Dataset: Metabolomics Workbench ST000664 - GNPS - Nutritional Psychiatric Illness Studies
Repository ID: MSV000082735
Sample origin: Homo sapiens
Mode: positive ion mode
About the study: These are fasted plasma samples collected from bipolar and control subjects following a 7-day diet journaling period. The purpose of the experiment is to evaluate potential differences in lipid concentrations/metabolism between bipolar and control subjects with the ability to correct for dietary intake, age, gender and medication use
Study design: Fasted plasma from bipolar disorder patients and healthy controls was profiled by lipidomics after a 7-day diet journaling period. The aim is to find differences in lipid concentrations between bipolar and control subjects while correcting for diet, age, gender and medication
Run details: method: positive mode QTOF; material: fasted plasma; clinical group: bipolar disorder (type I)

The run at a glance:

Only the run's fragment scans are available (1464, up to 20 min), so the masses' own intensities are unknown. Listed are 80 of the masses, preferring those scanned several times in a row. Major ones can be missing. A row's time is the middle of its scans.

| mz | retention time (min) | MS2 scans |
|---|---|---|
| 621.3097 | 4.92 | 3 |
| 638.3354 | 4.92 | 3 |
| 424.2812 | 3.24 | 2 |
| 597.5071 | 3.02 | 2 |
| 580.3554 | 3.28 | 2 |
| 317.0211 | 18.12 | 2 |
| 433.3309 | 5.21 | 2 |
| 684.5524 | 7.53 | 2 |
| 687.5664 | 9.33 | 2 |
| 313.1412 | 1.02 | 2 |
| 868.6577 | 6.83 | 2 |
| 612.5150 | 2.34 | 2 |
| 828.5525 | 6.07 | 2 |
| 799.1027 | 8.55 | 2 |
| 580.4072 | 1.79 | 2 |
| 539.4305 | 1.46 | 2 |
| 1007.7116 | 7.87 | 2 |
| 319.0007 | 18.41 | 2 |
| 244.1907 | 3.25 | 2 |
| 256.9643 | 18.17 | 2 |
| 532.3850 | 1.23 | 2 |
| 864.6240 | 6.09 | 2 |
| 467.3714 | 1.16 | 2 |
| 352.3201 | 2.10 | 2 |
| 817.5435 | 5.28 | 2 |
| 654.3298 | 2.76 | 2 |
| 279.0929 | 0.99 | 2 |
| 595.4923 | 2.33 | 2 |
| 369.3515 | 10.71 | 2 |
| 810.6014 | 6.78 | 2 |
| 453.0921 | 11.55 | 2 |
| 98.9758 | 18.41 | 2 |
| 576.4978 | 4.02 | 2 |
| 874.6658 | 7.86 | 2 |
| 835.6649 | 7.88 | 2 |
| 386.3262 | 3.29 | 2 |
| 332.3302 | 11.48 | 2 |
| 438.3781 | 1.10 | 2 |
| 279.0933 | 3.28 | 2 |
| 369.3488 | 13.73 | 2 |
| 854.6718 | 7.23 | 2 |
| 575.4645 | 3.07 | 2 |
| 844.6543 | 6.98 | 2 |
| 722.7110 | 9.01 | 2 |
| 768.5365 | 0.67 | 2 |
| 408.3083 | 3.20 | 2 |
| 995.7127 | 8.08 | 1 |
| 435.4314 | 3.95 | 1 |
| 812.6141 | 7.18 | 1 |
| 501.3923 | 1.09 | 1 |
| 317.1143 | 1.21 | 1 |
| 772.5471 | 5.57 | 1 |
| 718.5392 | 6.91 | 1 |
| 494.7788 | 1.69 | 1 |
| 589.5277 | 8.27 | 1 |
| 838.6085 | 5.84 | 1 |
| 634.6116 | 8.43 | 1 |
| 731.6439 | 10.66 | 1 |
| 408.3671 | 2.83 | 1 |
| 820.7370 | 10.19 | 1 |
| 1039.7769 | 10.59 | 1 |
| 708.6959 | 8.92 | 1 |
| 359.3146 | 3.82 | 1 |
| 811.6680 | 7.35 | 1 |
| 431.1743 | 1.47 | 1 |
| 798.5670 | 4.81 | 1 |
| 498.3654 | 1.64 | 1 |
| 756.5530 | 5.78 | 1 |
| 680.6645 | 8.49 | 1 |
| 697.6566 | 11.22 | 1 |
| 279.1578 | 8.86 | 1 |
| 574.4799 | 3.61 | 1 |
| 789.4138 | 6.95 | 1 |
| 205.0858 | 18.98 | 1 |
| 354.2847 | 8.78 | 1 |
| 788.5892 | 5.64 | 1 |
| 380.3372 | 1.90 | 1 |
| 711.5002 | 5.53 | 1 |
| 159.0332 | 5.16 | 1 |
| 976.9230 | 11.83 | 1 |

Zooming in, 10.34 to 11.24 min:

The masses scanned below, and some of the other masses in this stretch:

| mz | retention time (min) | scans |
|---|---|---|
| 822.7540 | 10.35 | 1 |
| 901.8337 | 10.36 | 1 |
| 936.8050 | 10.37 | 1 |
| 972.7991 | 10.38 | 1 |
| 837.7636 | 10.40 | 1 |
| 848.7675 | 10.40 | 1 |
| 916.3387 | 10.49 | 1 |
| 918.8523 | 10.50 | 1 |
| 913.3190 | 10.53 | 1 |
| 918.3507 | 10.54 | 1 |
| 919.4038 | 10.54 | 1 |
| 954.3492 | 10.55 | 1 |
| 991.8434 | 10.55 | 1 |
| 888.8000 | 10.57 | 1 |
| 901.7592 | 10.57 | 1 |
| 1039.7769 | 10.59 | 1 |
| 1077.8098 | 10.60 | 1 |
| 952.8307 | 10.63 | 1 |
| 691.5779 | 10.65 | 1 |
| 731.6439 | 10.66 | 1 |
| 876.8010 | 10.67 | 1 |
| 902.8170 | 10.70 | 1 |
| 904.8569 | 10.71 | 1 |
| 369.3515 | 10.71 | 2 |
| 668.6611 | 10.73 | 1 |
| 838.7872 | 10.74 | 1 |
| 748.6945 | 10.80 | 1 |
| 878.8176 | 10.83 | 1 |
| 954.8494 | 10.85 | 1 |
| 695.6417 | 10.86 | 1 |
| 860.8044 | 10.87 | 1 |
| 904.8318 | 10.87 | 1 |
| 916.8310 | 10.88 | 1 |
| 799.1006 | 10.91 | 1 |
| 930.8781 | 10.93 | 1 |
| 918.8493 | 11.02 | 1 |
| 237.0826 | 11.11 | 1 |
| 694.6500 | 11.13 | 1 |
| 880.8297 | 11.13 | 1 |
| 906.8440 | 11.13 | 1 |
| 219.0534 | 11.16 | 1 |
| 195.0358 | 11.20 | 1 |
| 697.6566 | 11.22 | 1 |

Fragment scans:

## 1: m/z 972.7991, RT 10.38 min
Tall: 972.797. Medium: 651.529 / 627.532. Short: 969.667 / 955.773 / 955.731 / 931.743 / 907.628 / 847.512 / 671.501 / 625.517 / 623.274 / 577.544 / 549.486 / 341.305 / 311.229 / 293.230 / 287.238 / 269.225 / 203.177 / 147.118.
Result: The ion is C63H106NO6+.
Fragment ions:
  m/z 269.225 C20H29+
  m/z 287.238 C20H31O+
  m/z 341.305 C21H41O3+
  m/z 549.486 C35H65O4+
  m/z 625.517 C41H69O4+
  m/z 627.532 C41H71O4+
  m/z 671.501 C45H67O4+
  m/z 955.773 C63H103O6+ loss of NH3
  m/z 972.797 precursor

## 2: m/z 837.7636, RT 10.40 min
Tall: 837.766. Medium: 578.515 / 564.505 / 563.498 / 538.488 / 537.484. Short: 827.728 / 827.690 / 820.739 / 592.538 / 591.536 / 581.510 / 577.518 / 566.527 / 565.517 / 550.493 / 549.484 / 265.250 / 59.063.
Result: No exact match. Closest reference: TG 47:1 ([M+NH4]+ 808.7389), shifted by +29.0265 (+CH3N). Ion C51H101N2O6+, neutral C51H97NO6. The scaffold is a hypothesis.
Fragment ions:
  m/z 537.484 C34H65O4+
  m/z 549.484 C30H65N2O6+
  m/z 563.498 C31H67N2O6+
  m/z 565.517 C36H69O4+
  m/z 820.739 C51H98NO6+ loss of NH3
  m/z 837.766 precursor

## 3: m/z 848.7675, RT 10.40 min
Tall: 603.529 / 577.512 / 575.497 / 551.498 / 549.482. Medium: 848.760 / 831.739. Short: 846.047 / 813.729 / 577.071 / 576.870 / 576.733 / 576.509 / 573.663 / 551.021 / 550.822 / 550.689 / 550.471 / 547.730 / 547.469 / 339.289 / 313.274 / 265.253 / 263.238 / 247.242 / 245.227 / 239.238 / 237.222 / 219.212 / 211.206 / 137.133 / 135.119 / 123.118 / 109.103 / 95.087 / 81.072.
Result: Ion formula probably C53H102NO6+. Another ion of the same compound would help confirm this.

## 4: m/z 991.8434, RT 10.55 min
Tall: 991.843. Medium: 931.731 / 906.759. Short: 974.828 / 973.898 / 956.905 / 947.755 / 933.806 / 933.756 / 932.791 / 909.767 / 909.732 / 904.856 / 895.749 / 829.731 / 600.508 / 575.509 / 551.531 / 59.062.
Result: The ion is C63H111N2O6+. Another ion of the same compound would help confirm this.
Fragment ions:
  m/z 551.531 C38H67N2+
  m/z 904.856 C61H110NO3+ loss of C2HNO3
  m/z 906.759 C58H100NO6+ loss of C5H11N
  m/z 933.806 C60H105N2O5+ loss of C3H6O
  m/z 991.843 precursor

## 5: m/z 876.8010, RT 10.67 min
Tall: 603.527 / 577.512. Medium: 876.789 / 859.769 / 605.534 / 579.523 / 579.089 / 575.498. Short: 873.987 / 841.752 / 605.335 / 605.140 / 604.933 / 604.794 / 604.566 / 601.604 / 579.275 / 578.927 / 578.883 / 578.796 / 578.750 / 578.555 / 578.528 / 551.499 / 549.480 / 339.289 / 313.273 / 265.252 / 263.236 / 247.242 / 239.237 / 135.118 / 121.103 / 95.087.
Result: The ion is C55H106NO6+. Likely class: Glycerolipids.
Fragment ions:
  m/z 239.237 C16H31O+
  m/z 265.252 C18H33O+
  m/z 313.273 C19H37O3+
  m/z 339.289 C21H39O3+

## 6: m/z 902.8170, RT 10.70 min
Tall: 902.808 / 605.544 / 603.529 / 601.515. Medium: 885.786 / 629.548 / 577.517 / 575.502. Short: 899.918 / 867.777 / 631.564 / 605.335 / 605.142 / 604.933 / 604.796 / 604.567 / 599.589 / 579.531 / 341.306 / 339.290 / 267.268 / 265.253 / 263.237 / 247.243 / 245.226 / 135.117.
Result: The ion is best explained as C57H108NO6+.
Fragment ions:
  m/z 263.237 C18H31O+
  m/z 265.253 C18H33O+
  m/z 339.290 C21H39O3+
  m/z 575.502 C37H67O4+
  m/z 577.517 C37H69O4+
  m/z 604.567 C39H74NO3+
  m/z 629.548 C41H73O4+
  m/z 867.777 C57H103O5+ loss of H2O + NH3
  m/z 885.786 C57H105O6+ loss of NH3

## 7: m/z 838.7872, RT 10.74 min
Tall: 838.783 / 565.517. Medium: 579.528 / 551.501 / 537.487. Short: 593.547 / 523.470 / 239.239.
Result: The ion is C52H104NO6+.
Fragment ions:
  m/z 537.487 C34H65O4+
  m/z 551.501 C35H67O4+
  m/z 565.517 C36H69O4+
  m/z 593.547 C38H73O4+
  m/z 838.783 precursor

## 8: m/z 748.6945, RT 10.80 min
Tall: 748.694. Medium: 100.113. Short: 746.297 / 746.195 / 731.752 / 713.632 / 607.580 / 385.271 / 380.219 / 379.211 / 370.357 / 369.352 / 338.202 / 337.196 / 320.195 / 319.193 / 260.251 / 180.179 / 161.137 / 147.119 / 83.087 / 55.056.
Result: Ion formula probably C51H90NO2+.
Fragment ions:
  m/z 369.352 C27H45+
  m/z 748.694 precursor

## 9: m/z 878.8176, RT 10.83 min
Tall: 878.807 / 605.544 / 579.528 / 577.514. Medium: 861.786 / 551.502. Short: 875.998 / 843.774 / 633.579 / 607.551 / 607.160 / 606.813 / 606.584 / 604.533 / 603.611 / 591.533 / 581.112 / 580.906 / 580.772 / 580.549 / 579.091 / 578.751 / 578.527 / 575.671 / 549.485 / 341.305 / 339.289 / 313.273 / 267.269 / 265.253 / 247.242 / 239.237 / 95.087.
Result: The ion is C55H108NO6+.
Fragment ions:
  m/z 239.237 C16H31O+
  m/z 265.253 C18H33O+
  m/z 551.502 C35H67O4+
  m/z 861.786 C55H105O6+ loss of NH3

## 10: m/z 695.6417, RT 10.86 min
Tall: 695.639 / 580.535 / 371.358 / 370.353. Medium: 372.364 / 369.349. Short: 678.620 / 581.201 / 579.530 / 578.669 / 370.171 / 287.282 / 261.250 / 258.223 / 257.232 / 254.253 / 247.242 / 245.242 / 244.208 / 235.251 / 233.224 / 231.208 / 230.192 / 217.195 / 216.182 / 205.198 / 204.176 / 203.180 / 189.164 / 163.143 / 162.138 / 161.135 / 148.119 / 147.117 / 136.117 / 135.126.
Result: Ranked ion formulas (unconfirmed): C46H83N2O2+, score 0.12.

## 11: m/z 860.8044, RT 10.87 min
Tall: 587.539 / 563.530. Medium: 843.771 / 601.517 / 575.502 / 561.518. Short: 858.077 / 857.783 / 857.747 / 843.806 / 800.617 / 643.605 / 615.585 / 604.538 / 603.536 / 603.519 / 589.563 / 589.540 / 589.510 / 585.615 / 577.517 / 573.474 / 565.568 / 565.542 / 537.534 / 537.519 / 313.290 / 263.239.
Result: The ion is C55H106NO5+.
Fragment ions:
  m/z 575.502 C37H67O4+
  m/z 577.517 C37H69O4+
  m/z 587.539 C39H71O3+
  m/z 603.536 C39H71O4+

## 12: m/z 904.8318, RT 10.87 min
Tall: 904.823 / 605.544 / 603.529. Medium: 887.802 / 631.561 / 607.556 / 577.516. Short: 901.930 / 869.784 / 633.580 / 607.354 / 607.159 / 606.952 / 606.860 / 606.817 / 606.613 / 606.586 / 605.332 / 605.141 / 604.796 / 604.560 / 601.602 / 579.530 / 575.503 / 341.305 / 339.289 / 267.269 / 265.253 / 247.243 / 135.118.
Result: Level 4: C57H110NO6+.
Fragment ions:
  m/z 265.253 C18H33O+
  m/z 339.289 C21H39O3+
  m/z 575.503 C37H67O4+
  m/z 577.516 C37H69O4+
  m/z 606.586 C39H76NO3+
  m/z 887.802 C57H107O6+ loss of NH3

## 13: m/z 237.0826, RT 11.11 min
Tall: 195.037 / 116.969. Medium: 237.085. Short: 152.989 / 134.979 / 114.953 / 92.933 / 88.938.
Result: Reads as inorganic or metal-containing ion.

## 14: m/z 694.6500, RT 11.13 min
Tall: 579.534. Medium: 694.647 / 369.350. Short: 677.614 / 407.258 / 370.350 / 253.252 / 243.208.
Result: Ion formula probably C47H84NO2+.
Fragment ions:
  m/z 369.350 C27H45+
  m/z 694.647 precursor

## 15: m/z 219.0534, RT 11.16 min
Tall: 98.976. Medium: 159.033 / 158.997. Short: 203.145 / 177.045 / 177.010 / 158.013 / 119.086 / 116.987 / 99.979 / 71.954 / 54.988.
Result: Reads as metal adduct ion.

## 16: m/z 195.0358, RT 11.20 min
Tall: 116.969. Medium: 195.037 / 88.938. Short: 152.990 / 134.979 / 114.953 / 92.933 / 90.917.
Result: Reads as inorganic or metal-containing ion.

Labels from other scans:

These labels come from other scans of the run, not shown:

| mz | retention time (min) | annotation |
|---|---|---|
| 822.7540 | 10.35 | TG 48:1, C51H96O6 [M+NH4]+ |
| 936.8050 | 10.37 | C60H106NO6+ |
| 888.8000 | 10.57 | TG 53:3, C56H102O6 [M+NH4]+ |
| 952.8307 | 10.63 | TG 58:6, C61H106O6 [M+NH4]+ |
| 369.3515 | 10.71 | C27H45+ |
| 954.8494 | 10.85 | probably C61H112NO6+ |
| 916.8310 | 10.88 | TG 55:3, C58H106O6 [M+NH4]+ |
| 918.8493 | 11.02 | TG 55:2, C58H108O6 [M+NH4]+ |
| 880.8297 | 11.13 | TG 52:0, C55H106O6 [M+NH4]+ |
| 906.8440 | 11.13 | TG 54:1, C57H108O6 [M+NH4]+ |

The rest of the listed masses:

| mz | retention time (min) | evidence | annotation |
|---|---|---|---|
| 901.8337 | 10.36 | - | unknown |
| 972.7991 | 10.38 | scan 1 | C63H106NO6+ |
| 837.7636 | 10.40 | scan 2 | probably C51H97NO6 [M+NH4]+ |
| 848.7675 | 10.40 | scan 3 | tentatively C53H102NO6+ |
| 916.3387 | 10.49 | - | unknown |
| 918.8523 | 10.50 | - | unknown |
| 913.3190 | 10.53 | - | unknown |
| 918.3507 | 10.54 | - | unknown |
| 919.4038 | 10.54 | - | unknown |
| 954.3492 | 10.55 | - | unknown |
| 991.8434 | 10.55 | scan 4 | probably C63H111N2O6+ |
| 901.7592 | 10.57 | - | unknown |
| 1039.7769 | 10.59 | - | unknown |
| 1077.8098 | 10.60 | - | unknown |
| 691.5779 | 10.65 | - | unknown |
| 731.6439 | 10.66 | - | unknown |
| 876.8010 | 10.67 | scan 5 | C55H106NO6+ |
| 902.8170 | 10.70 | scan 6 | C57H108NO6+ |
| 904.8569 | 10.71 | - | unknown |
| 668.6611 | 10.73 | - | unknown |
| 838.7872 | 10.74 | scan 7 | C52H104NO6+ |
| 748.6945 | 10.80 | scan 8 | tentatively C51H90NO2+ |
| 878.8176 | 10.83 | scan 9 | C55H108NO6+ |
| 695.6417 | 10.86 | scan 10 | unknown |
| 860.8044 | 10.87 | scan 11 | C55H106NO5+ |
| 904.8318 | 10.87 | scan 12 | C57H110NO6+ |
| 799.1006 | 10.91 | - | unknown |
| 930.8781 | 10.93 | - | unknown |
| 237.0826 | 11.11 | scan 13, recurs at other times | probably an inorganic or metal-containing ion (perhaps background, or a peak's tail) |
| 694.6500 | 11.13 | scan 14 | tentatively C47H84NO2+ |
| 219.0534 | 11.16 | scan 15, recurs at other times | probably a metal adduct ion (perhaps background, or a peak's tail) |
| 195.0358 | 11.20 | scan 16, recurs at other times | probably an inorganic or metal-containing ion (perhaps background, or a peak's tail) |
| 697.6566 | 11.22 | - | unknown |